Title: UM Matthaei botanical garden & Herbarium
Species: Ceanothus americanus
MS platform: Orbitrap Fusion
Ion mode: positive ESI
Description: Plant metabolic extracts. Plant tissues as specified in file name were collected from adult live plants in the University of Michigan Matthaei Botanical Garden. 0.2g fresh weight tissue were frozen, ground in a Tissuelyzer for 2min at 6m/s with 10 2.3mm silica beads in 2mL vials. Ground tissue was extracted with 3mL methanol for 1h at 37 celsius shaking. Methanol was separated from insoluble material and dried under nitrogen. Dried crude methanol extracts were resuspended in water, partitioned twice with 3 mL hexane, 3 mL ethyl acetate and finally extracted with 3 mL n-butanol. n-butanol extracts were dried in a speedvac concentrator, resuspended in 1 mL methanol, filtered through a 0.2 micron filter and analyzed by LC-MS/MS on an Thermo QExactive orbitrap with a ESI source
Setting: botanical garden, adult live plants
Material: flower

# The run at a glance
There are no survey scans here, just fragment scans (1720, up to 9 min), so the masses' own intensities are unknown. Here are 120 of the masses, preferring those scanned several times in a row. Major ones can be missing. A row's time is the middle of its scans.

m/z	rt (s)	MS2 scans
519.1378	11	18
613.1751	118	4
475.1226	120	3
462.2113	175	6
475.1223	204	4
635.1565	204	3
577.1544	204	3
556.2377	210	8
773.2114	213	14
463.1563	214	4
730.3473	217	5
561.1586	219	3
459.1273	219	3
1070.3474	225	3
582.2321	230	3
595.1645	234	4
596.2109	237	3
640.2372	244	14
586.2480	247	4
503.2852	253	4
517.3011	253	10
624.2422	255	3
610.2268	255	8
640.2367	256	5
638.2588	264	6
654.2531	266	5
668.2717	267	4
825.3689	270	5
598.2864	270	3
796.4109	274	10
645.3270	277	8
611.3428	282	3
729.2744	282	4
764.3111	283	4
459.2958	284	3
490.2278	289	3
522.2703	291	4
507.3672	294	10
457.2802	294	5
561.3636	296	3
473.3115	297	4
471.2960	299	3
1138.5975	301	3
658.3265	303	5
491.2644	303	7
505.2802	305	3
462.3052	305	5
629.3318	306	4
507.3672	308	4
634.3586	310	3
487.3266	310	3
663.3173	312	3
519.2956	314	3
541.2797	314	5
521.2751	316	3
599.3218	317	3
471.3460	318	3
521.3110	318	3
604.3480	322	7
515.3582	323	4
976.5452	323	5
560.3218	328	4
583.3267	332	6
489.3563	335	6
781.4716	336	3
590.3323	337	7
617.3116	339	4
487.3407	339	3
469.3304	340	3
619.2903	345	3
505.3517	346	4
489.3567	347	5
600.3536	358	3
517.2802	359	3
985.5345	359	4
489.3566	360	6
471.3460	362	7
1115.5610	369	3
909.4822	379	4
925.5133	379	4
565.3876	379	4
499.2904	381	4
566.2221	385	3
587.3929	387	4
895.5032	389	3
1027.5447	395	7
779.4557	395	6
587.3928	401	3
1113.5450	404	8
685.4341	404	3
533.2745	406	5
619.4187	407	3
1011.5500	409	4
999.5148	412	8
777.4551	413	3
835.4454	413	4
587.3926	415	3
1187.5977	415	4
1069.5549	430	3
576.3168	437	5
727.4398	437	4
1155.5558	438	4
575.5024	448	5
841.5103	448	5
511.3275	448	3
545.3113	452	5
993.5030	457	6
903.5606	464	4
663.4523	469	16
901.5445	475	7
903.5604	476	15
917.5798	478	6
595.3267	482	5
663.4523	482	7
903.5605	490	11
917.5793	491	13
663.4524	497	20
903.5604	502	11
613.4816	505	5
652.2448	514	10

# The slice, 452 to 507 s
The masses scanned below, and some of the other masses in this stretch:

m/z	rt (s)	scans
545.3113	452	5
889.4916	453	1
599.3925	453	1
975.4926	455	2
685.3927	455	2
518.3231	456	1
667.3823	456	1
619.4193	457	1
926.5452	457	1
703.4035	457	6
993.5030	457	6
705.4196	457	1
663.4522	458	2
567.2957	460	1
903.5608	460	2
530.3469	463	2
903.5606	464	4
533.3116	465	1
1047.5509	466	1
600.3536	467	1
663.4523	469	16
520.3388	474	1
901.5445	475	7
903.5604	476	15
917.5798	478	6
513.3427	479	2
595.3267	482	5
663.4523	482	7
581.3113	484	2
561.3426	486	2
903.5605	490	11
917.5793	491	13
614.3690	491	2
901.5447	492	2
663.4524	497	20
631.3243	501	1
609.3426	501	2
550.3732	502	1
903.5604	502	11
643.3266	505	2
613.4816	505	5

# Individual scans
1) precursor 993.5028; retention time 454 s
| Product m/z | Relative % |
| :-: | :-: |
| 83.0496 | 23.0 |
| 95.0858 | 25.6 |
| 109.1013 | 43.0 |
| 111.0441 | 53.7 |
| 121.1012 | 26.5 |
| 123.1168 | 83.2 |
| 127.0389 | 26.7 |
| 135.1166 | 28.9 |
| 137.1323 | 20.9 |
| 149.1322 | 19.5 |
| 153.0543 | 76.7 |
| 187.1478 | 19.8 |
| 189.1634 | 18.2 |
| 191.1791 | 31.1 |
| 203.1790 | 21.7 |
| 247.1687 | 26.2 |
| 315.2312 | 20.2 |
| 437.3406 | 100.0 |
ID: Ion C49H78NaO19+, likely [M+Na]+ of C49H78O19; structure open. Another ion of the same compound would help confirm this. (p = 0.79).
Peaks: 315.2312 = C21H31O2+; 247.1687 = C16H23O2+; 203.1790 = C15H23+; 191.1791 = C14H23+; 189.1634 = C14H21+; 187.1478 = C14H19+; 153.0543 = C8H9O3+; 149.1322 = C11H17+; 137.1323 = C10H17+; 135.1166 = C10H15+; 127.0389 = C6H7O3+; 123.1168 = C9H15+; 121.1012 = C9H13+; 111.0441 = C6H7O2+; 109.1013 = C8H13+; 95.0858 = C7H11+; 83.0496 = C5H7O+

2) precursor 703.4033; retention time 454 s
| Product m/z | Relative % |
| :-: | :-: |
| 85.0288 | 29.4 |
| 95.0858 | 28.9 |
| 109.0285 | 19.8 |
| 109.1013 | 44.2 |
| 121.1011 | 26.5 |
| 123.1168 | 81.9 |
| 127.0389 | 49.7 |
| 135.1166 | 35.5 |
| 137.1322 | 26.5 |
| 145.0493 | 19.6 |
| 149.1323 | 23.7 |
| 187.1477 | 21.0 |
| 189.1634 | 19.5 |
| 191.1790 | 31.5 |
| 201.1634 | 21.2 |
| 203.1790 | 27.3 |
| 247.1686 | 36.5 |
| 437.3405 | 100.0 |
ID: Fragments with one fitting formula: 149.1323 C11H17+, 137.1322 C10H17+, 135.1166 C10H15+, 127.0389 C6H7O3+, 123.1168 C9H15+, 121.1011 C9H13+, 109.1013 C8H13+, 109.0285 C6H5O2+, 95.0858 C7H11+, 85.0288 C4H5O2+. Tentative formulas, best first: C39H59O11+, score 0.28; C32H64O14P+, score 0.22.

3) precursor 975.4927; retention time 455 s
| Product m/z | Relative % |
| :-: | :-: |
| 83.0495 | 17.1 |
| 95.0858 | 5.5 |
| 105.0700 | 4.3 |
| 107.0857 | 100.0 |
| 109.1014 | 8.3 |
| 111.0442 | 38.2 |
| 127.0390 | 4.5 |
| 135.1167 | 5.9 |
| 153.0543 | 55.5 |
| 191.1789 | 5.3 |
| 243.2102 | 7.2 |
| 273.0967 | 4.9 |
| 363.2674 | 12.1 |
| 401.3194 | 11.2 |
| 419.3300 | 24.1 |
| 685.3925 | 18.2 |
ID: Fragments with one fitting formula: 135.1167 C10H15+, 111.0442 C6H7O2+, 109.1014 C8H13+, 107.0857 C8H11+, 95.0858 C7H11+, 83.0495 C5H7O+.

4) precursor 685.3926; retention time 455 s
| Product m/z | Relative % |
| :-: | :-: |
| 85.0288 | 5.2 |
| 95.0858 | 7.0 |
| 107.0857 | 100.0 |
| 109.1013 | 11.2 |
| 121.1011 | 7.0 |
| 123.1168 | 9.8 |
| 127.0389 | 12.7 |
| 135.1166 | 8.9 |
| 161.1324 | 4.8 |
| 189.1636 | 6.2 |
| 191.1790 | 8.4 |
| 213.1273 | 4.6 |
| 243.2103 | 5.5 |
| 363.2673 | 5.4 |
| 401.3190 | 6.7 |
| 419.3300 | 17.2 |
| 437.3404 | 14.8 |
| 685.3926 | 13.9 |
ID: Tentative composition C37H58NaO10+. Another ion of the same compound would help confirm this. (p = 0.89).
Peaks: 685.3926 = precursor; 243.2103 = C18H27+; 213.1273 = C15H17O+; 191.1790 = C14H23+; 189.1636 = C14H21+; 161.1324 = C12H17+; 135.1166 = C10H15+; 127.0389 = C6H7O3+; 123.1168 = C9H15+; 121.1011 = C9H13+; 109.1013 = C8H13+; 107.0857 = C8H11+; 95.0858 = C7H11+; 85.0288 = C4H5O2+

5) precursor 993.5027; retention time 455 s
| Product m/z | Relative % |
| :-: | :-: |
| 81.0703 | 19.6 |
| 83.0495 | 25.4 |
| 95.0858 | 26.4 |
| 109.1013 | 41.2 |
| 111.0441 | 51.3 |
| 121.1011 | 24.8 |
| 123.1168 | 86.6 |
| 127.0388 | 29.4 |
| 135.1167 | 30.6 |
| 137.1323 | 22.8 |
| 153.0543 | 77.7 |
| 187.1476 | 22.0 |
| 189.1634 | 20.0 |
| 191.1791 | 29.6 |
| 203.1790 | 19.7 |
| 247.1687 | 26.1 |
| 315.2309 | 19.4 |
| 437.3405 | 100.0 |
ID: Fragments with one fitting formula: 137.1323 C10H17+, 135.1167 C10H15+, 127.0388 C6H7O3+, 123.1168 C9H15+, 121.1011 C9H13+, 111.0441 C6H7O2+, 109.1013 C8H13+, 95.0858 C7H11+, 83.0495 C5H7O+, 81.0703 C6H9+.

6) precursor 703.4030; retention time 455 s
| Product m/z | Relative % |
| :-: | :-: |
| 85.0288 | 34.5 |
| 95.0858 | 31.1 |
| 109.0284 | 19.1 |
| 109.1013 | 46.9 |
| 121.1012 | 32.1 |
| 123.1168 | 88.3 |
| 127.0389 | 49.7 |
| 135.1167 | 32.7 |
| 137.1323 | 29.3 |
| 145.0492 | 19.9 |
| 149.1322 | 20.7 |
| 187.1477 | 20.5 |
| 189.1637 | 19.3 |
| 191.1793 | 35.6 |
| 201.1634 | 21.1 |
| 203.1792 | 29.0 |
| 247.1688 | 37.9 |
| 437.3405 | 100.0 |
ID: Tentative composition C39H59O11+. A better scan would help confirm this. (p = 0.56).
Peaks: 437.3405 = C30H45O2+; 247.1688 = C16H23O2+; 203.1792 = C15H23+; 201.1634 = C15H21+; 191.1793 = C14H23+; 189.1637 = C14H21+; 187.1477 = C14H19+; 149.1322 = C11H17+; 145.0492 = C6H9O4+; 137.1323 = C10H17+; 135.1167 = C10H15+; 127.0389 = C6H7O3+; 123.1168 = C9H15+; 121.1012 = C9H13+; 109.1013 = C8H13+; 109.0284 = C6H5O2+; 95.0858 = C7H11+; 85.0288 = C4H5O2+

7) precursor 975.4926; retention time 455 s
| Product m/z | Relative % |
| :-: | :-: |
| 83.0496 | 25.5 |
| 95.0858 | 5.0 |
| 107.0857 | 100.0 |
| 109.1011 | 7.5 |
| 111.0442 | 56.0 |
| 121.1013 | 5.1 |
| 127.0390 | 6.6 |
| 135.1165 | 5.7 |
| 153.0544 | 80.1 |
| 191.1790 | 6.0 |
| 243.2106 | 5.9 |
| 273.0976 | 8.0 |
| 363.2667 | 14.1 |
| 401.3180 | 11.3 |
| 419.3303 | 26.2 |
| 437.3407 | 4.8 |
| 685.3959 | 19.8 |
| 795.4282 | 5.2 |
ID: Fragments with one fitting formula: 135.1165 C10H15+, 127.0390 C6H7O3+, 121.1013 C9H13+, 111.0442 C6H7O2+, 109.1011 C8H13+, 107.0857 C8H11+, 83.0496 C5H7O+.

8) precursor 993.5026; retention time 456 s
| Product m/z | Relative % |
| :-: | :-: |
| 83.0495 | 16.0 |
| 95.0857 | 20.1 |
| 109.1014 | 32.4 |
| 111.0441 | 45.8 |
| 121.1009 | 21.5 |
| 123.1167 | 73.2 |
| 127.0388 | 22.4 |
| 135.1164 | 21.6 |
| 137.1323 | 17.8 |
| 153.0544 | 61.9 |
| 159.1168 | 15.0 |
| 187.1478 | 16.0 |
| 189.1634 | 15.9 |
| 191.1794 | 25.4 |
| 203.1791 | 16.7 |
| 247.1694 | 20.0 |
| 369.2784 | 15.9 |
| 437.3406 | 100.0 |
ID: Fragments with one fitting formula: 159.1168 C12H15+, 137.1323 C10H17+, 135.1164 C10H15+, 123.1167 C9H15+, 121.1009 C9H13+, 111.0441 C6H7O2+, 109.1014 C8H13+, 95.0857 C7H11+, 83.0495 C5H7O+.

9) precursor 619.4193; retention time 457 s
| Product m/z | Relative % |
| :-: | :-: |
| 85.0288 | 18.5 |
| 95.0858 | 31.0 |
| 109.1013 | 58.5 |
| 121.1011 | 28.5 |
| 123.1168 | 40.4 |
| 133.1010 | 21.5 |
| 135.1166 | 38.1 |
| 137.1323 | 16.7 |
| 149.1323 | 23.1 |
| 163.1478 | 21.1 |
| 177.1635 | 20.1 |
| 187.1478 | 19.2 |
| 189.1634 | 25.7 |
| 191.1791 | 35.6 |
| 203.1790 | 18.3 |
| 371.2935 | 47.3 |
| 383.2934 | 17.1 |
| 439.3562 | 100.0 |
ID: Ion C36H59O8+, likely [M+H]+ of C36H58O8; structure open. (p = 0.85). Class: Prenol lipids.
Peaks: 439.3562 = C30H47O2+; 383.2934 = C26H39O2+; 371.2935 = C25H39O2+; 203.1790 = C15H23+; 191.1791 = C14H23+; 189.1634 = C14H21+; 187.1478 = C14H19+; 177.1635 = C13H21+; 163.1478 = C12H19+; 149.1323 = C11H17+; 137.1323 = C10H17+; 135.1166 = C10H15+; 133.1010 = C10H13+; 123.1168 = C9H15+; 121.1011 = C9H13+; 109.1013 = C8H13+; 95.0858 = C7H11+; 85.0288 = C4H5O2+

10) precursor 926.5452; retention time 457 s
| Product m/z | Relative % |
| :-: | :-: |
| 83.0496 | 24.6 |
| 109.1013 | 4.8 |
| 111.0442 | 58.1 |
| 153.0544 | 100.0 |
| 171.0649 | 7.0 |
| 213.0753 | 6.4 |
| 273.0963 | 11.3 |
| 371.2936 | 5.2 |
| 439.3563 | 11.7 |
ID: Tentative composition C48H80NO16+. (p = 0.60).
Peaks: 439.3563 = C30H47O2+; 371.2936 = C25H39O2+; 273.0963 = C12H17O7+; 213.0753 = C10H13O5+; 171.0649 = C8H11O4+; 153.0544 = C8H9O3+; 111.0442 = C6H7O2+; 109.1013 = C8H13+; 83.0496 = C5H7O+

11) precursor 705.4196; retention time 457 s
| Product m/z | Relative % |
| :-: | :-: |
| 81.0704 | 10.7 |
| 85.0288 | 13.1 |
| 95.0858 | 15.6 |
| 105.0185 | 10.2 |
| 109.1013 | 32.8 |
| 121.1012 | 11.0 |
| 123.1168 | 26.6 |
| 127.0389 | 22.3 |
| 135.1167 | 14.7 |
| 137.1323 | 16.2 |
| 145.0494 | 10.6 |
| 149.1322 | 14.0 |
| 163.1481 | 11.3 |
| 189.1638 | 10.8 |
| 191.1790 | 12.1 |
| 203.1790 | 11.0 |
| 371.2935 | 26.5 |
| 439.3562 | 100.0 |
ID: Ion C39H61O11+, likely [M+H]+ of C39H60O11; structure open. (p = 0.85).
Peaks: 439.3562 = C30H47O2+; 371.2935 = C25H39O2+; 203.1790 = C15H23+; 191.1790 = C14H23+; 189.1638 = C14H21+; 163.1481 = C12H19+; 149.1322 = C11H17+; 145.0494 = C6H9O4+; 137.1323 = C10H17+; 135.1167 = C10H15+; 127.0389 = C6H7O3+; 123.1168 = C9H15+; 121.1012 = C9H13+; 109.1013 = C8H13+; 105.0185 = C3H5O4+; 95.0858 = C7H11+; 85.0288 = C4H5O2+; 81.0704 = C6H9+

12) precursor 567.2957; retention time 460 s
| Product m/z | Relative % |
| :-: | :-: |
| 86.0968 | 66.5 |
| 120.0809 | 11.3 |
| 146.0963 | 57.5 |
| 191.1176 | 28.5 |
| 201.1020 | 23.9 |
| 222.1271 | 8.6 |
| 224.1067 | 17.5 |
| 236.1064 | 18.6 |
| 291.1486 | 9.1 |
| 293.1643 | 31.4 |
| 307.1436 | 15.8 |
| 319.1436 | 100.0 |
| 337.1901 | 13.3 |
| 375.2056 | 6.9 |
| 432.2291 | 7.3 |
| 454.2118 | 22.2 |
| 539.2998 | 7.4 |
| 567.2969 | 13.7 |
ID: Ion C34H39N4O4+, likely [M+H]+ of C34H38N4O4; structure open. (p = 0.84).
Peaks: 567.2969 = precursor; 539.2998 = C33H39N4O3+; 454.2118 = C28H28N3O3+; 432.2291 = C26H30N3O3+; 375.2056 = C24H27N2O2+; 337.1901 = C21H25N2O2+; 319.1436 = C20H19N2O2+; 307.1436 = C19H19N2O2+; 293.1643 = C19H21N2O+; 291.1486 = C19H19N2O+; 236.1064 = C16H14NO+; 224.1067 = C15H14NO+; 222.1271 = C16H16N+; 201.1020 = C12H13N2O+; 191.1176 = C11H15N2O+; 146.0963 = C10H12N+; 120.0809 = C8H10N+; 86.0968 = C5H12N+

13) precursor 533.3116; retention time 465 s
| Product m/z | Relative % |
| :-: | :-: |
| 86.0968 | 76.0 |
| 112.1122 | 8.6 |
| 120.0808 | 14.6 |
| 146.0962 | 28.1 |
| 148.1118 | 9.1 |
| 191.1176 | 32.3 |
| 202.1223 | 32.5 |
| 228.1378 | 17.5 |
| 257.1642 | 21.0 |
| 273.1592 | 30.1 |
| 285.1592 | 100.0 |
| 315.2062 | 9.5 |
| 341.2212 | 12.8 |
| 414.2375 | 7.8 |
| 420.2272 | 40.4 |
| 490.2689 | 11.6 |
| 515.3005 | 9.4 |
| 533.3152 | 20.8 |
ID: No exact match. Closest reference: cyFLLY-dc, CC(C)CC1NC(=O)C(NC(=O)C(N)Cc2ccccc2)C(C(C)C)Oc2ccc(cc2)C=CNC1=O ([M+H]+ 507.2966), shifted by +26.0157 (+C2H2). That gives C31H40N4O4 ([M+H]+). Likely change: C2H2 more (two carbons and a double bond). The link is tentative.
Peaks: 533.3152 = precursor; 515.3005 = C31H39N4O3+; 490.2689 = C29H36N3O4+; 420.2272 = C25H30N3O3+; 414.2375 = C23H32N3O4+; 341.2212 = C21H29N2O2+; 315.2062 = C19H27N2O2+; 285.1592 = C17H21N2O2+; 273.1592 = C16H21N2O2+; 257.1642 = C16H21N2O+; 228.1378 = C15H18NO+; 202.1223 = C13H16NO+; 191.1176 = C11H15N2O+; 146.0962 = C10H12N+; 120.0808 = C8H10N+; 112.1122 = C7H14N+; 86.0968 = C5H12N+

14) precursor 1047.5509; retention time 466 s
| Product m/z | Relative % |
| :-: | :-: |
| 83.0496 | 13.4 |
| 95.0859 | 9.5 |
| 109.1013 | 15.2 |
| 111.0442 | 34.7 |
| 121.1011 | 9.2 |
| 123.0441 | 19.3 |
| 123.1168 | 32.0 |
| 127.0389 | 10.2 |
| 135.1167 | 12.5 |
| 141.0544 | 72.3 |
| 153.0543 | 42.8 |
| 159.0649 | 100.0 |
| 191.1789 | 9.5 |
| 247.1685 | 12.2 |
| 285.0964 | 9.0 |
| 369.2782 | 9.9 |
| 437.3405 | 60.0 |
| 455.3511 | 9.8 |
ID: Fragments with one fitting formula: 135.1167 C10H15+, 127.0389 C6H7O3+, 123.1168 C9H15+, 123.0441 C7H7O2+, 121.1011 C9H13+, 111.0442 C6H7O2+, 109.1013 C8H13+, 95.0859 C7H11+, 83.0496 C5H7O+.

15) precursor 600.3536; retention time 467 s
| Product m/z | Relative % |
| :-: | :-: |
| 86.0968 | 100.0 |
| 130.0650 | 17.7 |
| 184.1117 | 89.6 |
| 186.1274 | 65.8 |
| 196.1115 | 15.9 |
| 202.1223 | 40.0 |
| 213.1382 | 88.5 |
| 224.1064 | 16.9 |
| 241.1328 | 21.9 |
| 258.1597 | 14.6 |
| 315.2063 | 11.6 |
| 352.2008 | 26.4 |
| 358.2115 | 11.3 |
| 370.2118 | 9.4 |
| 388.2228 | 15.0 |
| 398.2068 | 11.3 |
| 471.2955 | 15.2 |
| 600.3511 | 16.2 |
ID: Ion C35H46N5O4+, likely [M+H]+ of C35H45N5O4; structure open. (p = 0.94).
Peaks: 600.3511 = precursor; 471.2955 = C26H39N4O4+; 398.2068 = C22H28N3O4+; 388.2228 = C21H30N3O4+; 370.2118 = C21H28N3O3+; 358.2115 = C20H28N3O3+; 352.2008 = C21H26N3O2+; 315.2063 = C19H27N2O2+; 258.1597 = C15H20N3O+; 241.1328 = C15H17N2O+; 224.1064 = C15H14NO+; 213.1382 = C14H17N2+; 202.1223 = C13H16NO+; 196.1115 = C14H14N+; 186.1274 = C13H16N+; 184.1117 = C13H14N+; 130.0650 = C9H8N+; 86.0968 = C5H12N+

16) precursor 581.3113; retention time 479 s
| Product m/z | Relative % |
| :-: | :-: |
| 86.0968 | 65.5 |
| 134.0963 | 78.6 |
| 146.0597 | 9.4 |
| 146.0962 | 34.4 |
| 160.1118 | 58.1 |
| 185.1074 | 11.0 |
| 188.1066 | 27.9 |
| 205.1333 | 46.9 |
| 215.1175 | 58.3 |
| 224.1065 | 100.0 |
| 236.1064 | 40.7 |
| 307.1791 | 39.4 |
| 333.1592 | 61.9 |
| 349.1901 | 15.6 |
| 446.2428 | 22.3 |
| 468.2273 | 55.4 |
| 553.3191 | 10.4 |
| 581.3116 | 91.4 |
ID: Fragments with one fitting formula: 160.1118 C11H14N+, 146.0962 C10H12N+, 134.0963 C9H12N+, 86.0968 C5H12N+.

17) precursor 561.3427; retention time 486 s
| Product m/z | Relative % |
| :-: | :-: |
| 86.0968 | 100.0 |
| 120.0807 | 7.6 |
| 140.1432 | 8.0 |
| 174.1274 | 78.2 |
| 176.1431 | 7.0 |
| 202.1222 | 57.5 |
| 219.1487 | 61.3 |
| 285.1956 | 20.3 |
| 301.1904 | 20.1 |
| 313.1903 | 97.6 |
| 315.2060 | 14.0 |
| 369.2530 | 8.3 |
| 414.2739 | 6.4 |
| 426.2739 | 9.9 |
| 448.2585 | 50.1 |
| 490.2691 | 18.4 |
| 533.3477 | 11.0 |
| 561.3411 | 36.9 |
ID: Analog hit: cyFLLY-dc | CC(C)CC1NC(=O)C(NC(=O)C(N)Cc2ccccc2)C(C(C)C)Oc2ccc(cc2)C=CNC1=O | [M+H]+ | delta +54.0470 | +C4H6. Likely C33H44N4O4, observed as [M+H]+. Treat the relationship as a lead only.
Peaks: 561.3411 = precursor; 533.3477 = C32H45N4O3+; 490.2691 = C29H36N3O4+; 448.2585 = C27H34N3O3+; 426.2739 = C25H36N3O3+; 414.2739 = C24H36N3O3+; 369.2530 = C23H33N2O2+; 315.2060 = C19H27N2O2+; 313.1903 = C19H25N2O2+; 301.1904 = C18H25N2O2+; 285.1956 = C18H25N2O+; 219.1487 = C13H19N2O+; 202.1222 = C13H16NO+; 174.1274 = C12H16N+; 140.1432 = C9H18N+; 120.0807 = C8H10N+; 86.0968 = C5H12N+

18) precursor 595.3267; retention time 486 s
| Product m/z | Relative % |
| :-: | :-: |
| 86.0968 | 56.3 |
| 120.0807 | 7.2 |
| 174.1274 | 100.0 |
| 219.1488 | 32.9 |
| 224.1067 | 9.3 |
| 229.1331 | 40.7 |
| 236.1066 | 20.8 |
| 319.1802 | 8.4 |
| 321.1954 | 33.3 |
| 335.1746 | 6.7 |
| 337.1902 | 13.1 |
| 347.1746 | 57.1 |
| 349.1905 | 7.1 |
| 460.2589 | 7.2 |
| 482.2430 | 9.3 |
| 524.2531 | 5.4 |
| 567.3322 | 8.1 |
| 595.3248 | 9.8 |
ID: Fragments with one fitting formula: 174.1274 C12H16N+, 120.0807 C8H10N+, 86.0968 C5H12N+.

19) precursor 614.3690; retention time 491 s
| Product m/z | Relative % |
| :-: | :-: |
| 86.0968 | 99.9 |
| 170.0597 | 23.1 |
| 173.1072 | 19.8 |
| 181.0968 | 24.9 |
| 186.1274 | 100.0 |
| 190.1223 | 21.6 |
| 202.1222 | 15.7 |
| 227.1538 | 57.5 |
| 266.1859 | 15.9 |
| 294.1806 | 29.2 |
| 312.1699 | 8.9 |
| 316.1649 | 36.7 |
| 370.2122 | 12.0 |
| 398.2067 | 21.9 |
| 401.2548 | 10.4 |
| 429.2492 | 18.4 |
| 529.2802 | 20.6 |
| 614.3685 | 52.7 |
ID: Ion C36H48N5O4+, likely [M+H]+ of C36H47N5O4; structure open. (p = 0.88).
Peaks: 614.3685 = precursor; 529.2802 = C31H37N4O4+; 429.2492 = C23H33N4O4+; 401.2548 = C22H33N4O3+; 398.2067 = C22H28N3O4+; 370.2122 = C21H28N3O3+; 316.1649 = C17H22N3O3+; 312.1699 = C18H22N3O2+; 294.1806 = C15H24N3O3+; 266.1859 = C14H24N3O2+; 227.1538 = C15H19N2+; 202.1222 = C13H16NO+; 190.1223 = C12H16NO+; 186.1274 = C13H16N+; 181.0968 = C9H13N2O2+; 173.1072 = C11H13N2+; 170.0597 = C11H8NO+; 86.0968 = C5H12N+

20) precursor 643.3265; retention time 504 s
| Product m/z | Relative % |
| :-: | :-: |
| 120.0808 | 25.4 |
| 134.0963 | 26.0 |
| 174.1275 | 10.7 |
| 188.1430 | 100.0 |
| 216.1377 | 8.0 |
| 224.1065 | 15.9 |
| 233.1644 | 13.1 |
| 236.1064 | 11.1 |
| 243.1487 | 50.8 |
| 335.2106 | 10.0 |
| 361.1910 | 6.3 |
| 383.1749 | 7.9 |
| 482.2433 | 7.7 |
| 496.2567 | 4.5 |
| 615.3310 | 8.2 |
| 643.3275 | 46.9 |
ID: Fragments with one fitting formula: 174.1275 C12H16N+, 134.0963 C9H12N+, 120.0808 C8H10N+.

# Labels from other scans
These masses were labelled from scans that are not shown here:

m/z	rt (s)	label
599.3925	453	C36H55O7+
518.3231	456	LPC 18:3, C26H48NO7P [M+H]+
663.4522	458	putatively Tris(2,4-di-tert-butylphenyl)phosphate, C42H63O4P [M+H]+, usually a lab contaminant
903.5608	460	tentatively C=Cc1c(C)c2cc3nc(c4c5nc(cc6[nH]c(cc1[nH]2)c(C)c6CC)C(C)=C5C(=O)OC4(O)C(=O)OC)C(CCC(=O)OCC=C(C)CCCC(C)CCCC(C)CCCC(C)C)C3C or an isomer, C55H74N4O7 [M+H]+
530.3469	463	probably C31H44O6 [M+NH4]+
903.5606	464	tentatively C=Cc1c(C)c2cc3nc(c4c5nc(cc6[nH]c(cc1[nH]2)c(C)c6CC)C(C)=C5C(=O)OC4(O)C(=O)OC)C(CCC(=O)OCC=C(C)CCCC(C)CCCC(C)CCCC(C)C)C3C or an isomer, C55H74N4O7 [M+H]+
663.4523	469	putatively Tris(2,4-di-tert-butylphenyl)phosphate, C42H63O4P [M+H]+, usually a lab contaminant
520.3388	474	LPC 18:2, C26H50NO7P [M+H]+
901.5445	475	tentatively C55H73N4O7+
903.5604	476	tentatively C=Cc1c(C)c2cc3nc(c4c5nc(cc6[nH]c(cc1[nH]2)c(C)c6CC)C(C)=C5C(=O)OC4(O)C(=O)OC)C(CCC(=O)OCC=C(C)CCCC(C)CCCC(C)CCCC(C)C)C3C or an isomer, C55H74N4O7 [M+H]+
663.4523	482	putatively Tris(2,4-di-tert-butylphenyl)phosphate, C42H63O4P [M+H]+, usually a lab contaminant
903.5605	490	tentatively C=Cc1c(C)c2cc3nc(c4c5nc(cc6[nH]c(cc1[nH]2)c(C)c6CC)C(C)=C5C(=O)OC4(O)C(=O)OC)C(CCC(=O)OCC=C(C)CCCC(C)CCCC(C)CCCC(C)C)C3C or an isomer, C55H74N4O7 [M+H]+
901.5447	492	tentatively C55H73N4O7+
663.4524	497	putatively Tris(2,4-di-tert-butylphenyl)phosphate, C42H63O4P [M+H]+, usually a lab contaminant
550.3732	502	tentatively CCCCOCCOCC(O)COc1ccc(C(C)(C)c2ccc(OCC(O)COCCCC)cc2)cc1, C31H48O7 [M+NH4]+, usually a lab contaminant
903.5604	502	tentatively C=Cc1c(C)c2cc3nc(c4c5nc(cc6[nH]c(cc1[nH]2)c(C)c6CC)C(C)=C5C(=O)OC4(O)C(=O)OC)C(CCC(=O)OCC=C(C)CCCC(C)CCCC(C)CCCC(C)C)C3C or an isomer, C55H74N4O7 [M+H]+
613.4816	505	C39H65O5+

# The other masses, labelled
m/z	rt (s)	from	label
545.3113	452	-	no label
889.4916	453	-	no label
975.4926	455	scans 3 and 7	no label
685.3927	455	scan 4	tentatively C37H58NaO10+
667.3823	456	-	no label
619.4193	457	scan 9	probably C36H58O8 [M+H]+
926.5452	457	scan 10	tentatively C48H80NO16+
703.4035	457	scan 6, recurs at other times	tentatively C39H59O11+ (perhaps background, or a peak's tail)
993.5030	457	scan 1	probably C49H78O19 [M+Na]+
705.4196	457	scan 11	probably C39H60O11 [M+H]+
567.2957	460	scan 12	probably C34H38N4O4 [M+H]+
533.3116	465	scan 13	probably C31H40N4O4 [M+H]+
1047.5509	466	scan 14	no label
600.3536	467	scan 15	probably C35H45N5O4 [M+H]+
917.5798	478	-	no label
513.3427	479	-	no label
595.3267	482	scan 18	no label
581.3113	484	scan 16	no label
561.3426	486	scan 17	probably C33H44N4O4 [M+H]+
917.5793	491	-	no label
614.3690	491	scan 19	probably C36H47N5O4 [M+H]+
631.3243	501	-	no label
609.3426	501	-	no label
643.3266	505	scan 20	no label